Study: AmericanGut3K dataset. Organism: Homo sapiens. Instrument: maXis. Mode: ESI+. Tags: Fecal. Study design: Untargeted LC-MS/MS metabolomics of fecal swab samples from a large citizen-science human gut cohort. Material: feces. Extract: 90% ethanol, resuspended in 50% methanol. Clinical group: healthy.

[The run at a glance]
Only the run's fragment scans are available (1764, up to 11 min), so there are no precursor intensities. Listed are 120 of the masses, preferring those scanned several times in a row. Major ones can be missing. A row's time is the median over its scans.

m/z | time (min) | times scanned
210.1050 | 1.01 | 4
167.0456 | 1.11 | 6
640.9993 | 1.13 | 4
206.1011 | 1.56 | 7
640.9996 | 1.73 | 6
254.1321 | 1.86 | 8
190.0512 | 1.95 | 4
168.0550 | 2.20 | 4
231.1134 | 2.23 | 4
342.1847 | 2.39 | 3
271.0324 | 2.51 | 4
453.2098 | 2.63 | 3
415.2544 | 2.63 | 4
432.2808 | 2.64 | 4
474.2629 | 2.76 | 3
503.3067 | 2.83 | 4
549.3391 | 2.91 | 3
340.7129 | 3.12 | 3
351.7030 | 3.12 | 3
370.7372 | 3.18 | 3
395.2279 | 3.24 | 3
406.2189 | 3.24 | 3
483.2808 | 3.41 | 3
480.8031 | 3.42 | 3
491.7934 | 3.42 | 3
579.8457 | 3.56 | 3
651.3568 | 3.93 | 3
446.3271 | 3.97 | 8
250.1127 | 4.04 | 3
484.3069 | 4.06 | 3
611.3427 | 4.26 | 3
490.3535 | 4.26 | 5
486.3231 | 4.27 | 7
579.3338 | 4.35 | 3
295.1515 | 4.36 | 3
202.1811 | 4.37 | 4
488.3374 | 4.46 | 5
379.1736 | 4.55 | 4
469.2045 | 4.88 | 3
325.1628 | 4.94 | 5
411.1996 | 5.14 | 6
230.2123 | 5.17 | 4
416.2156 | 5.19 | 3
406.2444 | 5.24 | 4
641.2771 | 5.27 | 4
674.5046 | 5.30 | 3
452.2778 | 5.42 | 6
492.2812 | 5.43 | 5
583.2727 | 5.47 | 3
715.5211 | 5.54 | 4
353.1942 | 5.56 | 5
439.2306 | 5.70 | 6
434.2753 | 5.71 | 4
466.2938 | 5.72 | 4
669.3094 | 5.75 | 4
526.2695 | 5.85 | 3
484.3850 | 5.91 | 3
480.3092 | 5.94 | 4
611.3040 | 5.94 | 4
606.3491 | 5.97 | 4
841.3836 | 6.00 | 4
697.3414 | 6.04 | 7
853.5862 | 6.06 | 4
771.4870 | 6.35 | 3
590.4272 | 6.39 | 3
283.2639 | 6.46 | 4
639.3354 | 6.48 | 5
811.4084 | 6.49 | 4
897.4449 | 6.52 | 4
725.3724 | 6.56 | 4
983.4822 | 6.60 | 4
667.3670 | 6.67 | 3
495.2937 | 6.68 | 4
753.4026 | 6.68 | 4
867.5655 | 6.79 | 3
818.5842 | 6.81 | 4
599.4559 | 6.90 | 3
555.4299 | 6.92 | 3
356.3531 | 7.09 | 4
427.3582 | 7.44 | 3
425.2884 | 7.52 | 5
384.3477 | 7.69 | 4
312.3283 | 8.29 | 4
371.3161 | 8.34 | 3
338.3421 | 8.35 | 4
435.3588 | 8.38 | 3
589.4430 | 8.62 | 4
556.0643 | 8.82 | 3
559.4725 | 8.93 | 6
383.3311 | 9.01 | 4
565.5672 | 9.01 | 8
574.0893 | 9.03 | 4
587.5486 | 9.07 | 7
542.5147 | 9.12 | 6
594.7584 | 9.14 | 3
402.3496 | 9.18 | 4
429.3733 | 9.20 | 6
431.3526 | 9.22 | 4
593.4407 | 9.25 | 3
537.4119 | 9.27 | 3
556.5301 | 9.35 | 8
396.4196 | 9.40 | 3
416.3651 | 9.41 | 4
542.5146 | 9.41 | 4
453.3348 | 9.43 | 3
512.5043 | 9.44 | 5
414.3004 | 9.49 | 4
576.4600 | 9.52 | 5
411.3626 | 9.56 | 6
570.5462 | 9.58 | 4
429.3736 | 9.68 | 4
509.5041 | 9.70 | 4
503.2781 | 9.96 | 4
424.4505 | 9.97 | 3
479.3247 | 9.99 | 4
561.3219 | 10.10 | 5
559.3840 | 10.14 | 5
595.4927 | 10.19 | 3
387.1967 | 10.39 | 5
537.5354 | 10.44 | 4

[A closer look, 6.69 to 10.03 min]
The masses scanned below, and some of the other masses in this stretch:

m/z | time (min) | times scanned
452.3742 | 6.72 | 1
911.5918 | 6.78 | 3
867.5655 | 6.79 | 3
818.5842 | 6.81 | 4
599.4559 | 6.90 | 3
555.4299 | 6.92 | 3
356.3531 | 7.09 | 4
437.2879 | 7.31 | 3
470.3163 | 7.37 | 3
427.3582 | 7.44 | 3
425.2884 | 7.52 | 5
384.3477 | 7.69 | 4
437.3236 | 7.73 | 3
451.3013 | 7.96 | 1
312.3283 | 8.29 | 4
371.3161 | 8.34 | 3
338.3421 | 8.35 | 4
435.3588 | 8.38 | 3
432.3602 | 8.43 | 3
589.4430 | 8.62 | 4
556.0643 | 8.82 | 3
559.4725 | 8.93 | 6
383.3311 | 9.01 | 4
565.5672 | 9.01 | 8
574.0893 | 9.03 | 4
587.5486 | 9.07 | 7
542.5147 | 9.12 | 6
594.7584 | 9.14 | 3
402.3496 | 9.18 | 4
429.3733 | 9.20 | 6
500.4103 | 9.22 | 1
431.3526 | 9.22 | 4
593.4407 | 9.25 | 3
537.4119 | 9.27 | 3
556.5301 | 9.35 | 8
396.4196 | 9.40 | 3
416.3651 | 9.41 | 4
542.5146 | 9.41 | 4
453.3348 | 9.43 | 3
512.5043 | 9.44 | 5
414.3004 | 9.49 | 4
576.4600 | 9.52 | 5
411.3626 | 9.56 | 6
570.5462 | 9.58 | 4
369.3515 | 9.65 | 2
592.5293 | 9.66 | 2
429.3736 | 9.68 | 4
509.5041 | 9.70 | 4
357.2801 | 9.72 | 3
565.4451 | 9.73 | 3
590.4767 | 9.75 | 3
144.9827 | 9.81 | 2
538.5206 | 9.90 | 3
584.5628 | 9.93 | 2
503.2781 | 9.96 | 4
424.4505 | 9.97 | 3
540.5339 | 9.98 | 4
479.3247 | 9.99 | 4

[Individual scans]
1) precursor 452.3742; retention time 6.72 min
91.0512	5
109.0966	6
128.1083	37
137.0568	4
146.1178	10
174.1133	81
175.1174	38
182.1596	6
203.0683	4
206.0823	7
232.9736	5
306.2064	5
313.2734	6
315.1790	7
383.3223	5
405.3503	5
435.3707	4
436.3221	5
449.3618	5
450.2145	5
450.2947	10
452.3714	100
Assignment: Tentative composition C27H50NO4+.
Annotated peaks:
  452.3714 precursor
  313.2734 C19H37O3+
  174.1133 C8H16NO3+
  146.1178 C7H16NO2+

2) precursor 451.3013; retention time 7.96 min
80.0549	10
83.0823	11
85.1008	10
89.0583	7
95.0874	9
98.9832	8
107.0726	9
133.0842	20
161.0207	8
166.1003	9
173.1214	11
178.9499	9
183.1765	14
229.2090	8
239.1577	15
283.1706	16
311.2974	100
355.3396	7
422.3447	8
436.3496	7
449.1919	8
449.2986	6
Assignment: Tentative composition C24H44NaO6+. Another ion of the same compound would help confirm this.

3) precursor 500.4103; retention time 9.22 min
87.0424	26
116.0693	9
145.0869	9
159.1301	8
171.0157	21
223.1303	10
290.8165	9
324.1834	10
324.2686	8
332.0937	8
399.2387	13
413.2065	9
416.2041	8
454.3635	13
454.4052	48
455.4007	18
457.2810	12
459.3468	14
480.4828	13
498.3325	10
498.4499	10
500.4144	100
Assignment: Losses from the precursor: CH2O2 to 454.4052. By mass alone: 145.0869 C7H13O3+.

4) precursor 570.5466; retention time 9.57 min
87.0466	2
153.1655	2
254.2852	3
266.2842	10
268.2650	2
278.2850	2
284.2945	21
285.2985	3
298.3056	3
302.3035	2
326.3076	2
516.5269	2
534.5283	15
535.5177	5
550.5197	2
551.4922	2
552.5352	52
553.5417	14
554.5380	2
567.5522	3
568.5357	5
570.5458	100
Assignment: Lipid Cer 35:0;O3 (C35H71NO4, [M+H]+); chains and positions are not fixed.
Annotated peaks:
  570.5458 precursor
  552.5352 C35H70NO3+
  534.5283 C35H68NO2+
  284.2945 C18H38NO+
  266.2842 C18H36N+
  254.2852 C17H36N+

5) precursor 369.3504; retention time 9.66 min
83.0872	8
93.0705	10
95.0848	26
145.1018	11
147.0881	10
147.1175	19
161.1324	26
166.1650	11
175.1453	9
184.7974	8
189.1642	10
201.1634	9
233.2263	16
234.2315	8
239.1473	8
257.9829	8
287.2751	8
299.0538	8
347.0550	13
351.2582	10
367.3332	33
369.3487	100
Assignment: By mass alone: 161.1324 C12H17+, 147.1175 C11H15+, 145.1018 C11H13+, 93.0705 C7H9+.

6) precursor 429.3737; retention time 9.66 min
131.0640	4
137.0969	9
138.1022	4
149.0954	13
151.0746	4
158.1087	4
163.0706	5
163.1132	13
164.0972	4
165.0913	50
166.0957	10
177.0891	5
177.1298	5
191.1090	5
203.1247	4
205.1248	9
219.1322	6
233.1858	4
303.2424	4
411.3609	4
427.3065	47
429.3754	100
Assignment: The ion is C29H49O2+.

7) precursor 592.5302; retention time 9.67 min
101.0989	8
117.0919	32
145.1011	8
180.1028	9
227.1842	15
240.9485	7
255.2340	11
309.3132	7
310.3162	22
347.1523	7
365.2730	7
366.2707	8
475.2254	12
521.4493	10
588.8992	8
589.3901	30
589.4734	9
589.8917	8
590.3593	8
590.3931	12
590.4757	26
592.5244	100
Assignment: Comes out with scan 4, and the two masses fit one molecule, C35H71NO4, as [M+H]+ there and [M+Na]+ here. Going by this scan only: By mass alone: 145.1011 C11H13+, 117.0919 C6H13O2+.

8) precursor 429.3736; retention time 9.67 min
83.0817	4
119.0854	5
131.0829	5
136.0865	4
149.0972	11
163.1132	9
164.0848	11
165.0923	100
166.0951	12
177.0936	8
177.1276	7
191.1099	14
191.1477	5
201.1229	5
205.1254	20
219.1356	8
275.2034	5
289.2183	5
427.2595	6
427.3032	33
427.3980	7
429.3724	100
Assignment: The ion is C29H49O2+. This scan alone may not settle the call.
Annotated peaks:
  429.3724 precursor
  289.2183 C19H29O2+
  177.1276 C12H17O+
  165.0923 C10H13O2+
  149.0972 C10H13O+
  119.0854 C9H11+

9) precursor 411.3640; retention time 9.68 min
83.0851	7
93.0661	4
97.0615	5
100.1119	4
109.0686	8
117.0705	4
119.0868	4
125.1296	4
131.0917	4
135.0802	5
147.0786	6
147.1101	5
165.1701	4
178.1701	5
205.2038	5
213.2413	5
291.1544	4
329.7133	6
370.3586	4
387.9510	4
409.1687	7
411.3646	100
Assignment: Tentative composition C29H47O+. This scan alone may not settle the call.

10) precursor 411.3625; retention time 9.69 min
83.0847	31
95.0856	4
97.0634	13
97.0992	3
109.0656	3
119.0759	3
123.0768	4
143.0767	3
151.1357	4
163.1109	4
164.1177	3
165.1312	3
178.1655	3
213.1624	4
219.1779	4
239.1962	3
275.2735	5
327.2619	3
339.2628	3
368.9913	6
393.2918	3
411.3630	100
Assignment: Tentative composition C29H47O+.

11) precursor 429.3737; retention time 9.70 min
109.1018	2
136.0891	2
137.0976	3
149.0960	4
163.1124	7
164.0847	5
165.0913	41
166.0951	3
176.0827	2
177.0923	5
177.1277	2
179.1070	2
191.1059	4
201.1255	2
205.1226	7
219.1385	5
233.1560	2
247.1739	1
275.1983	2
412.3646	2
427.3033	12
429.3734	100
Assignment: Ion C29H49O2+, likely [M+H]+ of C29H48O2; structure open.
Annotated peaks:
  429.3734 precursor
  219.1385 C14H19O2+
  205.1226 C13H17O2+
  191.1059 C12H15O2+
  179.1070 C11H15O2+
  177.1277 C12H17O+
  177.0923 C11H13O2+
  165.0913 C10H13O2+
  163.1124 C11H15O+
  149.0960 C10H13O+

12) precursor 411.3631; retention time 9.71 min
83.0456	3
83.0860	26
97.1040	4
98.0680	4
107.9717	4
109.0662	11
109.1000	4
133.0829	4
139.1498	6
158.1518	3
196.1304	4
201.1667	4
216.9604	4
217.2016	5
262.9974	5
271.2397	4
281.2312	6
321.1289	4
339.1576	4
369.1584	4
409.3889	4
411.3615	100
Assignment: Tentative composition C29H47O+. This scan alone may not settle the call.

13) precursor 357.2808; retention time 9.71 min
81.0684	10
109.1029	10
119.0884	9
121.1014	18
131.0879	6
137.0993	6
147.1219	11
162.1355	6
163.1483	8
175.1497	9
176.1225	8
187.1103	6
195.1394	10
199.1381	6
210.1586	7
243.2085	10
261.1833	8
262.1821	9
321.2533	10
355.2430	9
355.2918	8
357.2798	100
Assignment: The ion is C24H37O2+. This scan alone may not settle the call.

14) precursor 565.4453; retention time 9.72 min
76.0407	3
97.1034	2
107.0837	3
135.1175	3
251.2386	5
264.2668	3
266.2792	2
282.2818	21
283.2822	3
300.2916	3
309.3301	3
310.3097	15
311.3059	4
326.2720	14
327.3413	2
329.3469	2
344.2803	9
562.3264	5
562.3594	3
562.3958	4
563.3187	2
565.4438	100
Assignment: Tentative composition C32H62NaO6+. Another ion of the same compound would help confirm this.

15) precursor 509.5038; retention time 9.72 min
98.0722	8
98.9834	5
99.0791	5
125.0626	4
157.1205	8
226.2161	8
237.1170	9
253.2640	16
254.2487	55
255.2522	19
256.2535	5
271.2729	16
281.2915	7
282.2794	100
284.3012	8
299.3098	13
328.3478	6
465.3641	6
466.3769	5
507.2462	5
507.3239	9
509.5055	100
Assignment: Tentative composition C32H65N2O2+. This scan alone may not settle the call.
Chance of each structure for C32H64N2O2 [M+H]+:
  N-[2-(tetradecanoylamino)ethyl]hexadecanamide, CCCCCCCCCCCCCCCC(=O)NCCNC(=O)CCCCCCCCCCCCC (0.09)
  N-[4-(tetradecanoylamino)butyl]tetradecanamide, CCCCCCCCCCCCCC(=O)NCCCCNC(=O)CCCCCCCCCCCCC (0.03)
  none of these (0.88)
Annotated peaks:
  509.5055 precursor
  282.2794 C18H36NO+
  254.2487 C16H32NO+
  253.2640 C16H33N2+
  226.2161 C14H28NO+

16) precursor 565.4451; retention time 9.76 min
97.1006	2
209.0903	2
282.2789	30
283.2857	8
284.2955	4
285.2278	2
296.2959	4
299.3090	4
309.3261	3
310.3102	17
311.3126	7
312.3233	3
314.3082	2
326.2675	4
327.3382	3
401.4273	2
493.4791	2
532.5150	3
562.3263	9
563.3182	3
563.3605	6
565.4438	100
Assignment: Tentative composition C32H62NaO6+. Another ion of the same compound would help confirm this.

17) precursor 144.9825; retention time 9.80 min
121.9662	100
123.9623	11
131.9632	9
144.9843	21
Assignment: Reads as inorganic or metal-containing ion.

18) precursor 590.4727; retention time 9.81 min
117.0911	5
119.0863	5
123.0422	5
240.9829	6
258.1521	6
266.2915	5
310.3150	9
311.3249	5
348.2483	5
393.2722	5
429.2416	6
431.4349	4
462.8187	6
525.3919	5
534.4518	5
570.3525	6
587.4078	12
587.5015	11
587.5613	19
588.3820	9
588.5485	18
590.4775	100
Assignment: Tentative composition C34H65NNaO5+. Another ion of the same compound would help confirm this.

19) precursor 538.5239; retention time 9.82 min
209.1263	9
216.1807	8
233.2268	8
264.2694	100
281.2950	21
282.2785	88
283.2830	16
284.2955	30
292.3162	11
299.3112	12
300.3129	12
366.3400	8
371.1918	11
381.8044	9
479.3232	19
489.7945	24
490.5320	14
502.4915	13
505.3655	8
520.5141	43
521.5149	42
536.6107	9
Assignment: Losses from the precursor: H2O to 520.5141.

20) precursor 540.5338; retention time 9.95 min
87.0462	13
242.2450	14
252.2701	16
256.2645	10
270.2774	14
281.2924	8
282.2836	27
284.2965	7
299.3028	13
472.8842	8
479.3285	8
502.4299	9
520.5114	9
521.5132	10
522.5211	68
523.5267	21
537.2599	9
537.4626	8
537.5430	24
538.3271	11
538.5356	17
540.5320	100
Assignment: Tentative composition C34H70NO3+.

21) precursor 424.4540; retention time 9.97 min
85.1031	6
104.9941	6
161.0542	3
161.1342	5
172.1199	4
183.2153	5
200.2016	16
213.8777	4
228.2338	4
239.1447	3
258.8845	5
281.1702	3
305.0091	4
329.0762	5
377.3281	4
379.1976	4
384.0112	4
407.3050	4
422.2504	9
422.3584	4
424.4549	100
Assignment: Tentative composition C28H58NO+. This scan alone may not settle the call.

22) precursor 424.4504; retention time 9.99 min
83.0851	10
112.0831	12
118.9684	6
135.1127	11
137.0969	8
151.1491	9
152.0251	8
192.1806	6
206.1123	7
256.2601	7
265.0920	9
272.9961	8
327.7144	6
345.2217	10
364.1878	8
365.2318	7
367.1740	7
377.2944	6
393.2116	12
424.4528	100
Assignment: Tentative composition C28H58NO+. This scan alone may not settle the call.

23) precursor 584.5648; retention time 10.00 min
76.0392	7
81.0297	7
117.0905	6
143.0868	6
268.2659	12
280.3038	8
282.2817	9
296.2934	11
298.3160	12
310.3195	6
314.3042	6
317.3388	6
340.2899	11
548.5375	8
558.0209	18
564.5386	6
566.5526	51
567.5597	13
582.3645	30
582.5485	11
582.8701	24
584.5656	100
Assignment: Tentative composition C36H74NO4+. This scan alone may not settle the call.

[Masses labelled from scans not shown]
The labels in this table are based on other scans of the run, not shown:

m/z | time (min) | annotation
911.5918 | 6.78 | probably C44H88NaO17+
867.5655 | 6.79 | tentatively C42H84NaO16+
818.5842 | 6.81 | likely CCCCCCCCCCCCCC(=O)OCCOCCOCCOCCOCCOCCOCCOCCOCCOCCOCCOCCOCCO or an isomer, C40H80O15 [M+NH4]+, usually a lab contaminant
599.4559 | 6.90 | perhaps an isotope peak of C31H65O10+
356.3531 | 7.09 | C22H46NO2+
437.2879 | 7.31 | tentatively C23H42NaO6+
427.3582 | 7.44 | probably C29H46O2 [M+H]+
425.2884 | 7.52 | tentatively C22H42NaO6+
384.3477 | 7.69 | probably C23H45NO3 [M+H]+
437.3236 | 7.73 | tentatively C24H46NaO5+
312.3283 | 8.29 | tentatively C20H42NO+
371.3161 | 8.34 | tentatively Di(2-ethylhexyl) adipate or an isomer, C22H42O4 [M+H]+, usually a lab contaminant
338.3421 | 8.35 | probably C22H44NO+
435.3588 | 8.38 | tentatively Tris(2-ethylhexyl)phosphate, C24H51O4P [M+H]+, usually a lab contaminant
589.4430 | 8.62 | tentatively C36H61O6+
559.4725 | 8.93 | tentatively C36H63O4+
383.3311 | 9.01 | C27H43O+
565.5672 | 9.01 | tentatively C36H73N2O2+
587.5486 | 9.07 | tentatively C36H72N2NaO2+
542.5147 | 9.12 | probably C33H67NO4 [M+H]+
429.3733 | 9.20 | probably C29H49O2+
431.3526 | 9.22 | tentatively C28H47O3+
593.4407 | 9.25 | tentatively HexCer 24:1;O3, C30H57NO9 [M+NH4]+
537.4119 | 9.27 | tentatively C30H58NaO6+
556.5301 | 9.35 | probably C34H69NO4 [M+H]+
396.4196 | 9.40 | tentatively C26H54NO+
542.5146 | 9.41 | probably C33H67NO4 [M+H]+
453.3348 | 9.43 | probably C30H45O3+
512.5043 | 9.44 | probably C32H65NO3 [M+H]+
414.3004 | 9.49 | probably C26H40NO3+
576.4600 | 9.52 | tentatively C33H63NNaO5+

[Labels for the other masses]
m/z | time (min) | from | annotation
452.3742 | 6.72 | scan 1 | tentatively C27H50NO4+
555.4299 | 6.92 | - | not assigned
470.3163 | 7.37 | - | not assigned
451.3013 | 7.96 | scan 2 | tentatively C24H44NaO6+
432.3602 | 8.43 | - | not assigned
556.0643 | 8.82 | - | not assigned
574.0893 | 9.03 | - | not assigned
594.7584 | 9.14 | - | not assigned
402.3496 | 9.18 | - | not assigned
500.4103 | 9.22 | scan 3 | not assigned
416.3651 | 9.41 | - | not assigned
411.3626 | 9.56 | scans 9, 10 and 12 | tentatively C29H47O+
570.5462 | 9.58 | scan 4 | Cer 35:0;O3, C35H71NO4 [M+H]+
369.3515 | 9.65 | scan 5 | not assigned
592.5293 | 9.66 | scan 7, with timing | probably [M+Na]+ of the molecule that gives 570.5462 (Cer 35:0;O3)
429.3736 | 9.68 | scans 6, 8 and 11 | probably C29H48O2 [M+H]+
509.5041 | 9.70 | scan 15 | tentatively C32H65N2O2+
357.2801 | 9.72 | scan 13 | probably C24H37O2+
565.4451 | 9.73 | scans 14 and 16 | tentatively C32H62NaO6+
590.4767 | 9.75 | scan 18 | tentatively C34H65NNaO5+
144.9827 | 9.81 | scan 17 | probably an inorganic or metal-containing ion
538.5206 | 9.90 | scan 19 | not assigned
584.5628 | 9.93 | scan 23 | tentatively C36H74NO4+
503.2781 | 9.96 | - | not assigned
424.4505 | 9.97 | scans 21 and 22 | tentatively C28H58NO+
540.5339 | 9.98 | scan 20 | tentatively C34H70NO3+
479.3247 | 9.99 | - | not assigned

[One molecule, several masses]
- At 9.58 min, 2 masses probably come from one molecule, Cer 35:0;O3 (C35H71NO4): 570.5462 [M+H]+ and 592.5293 [M+Na]+.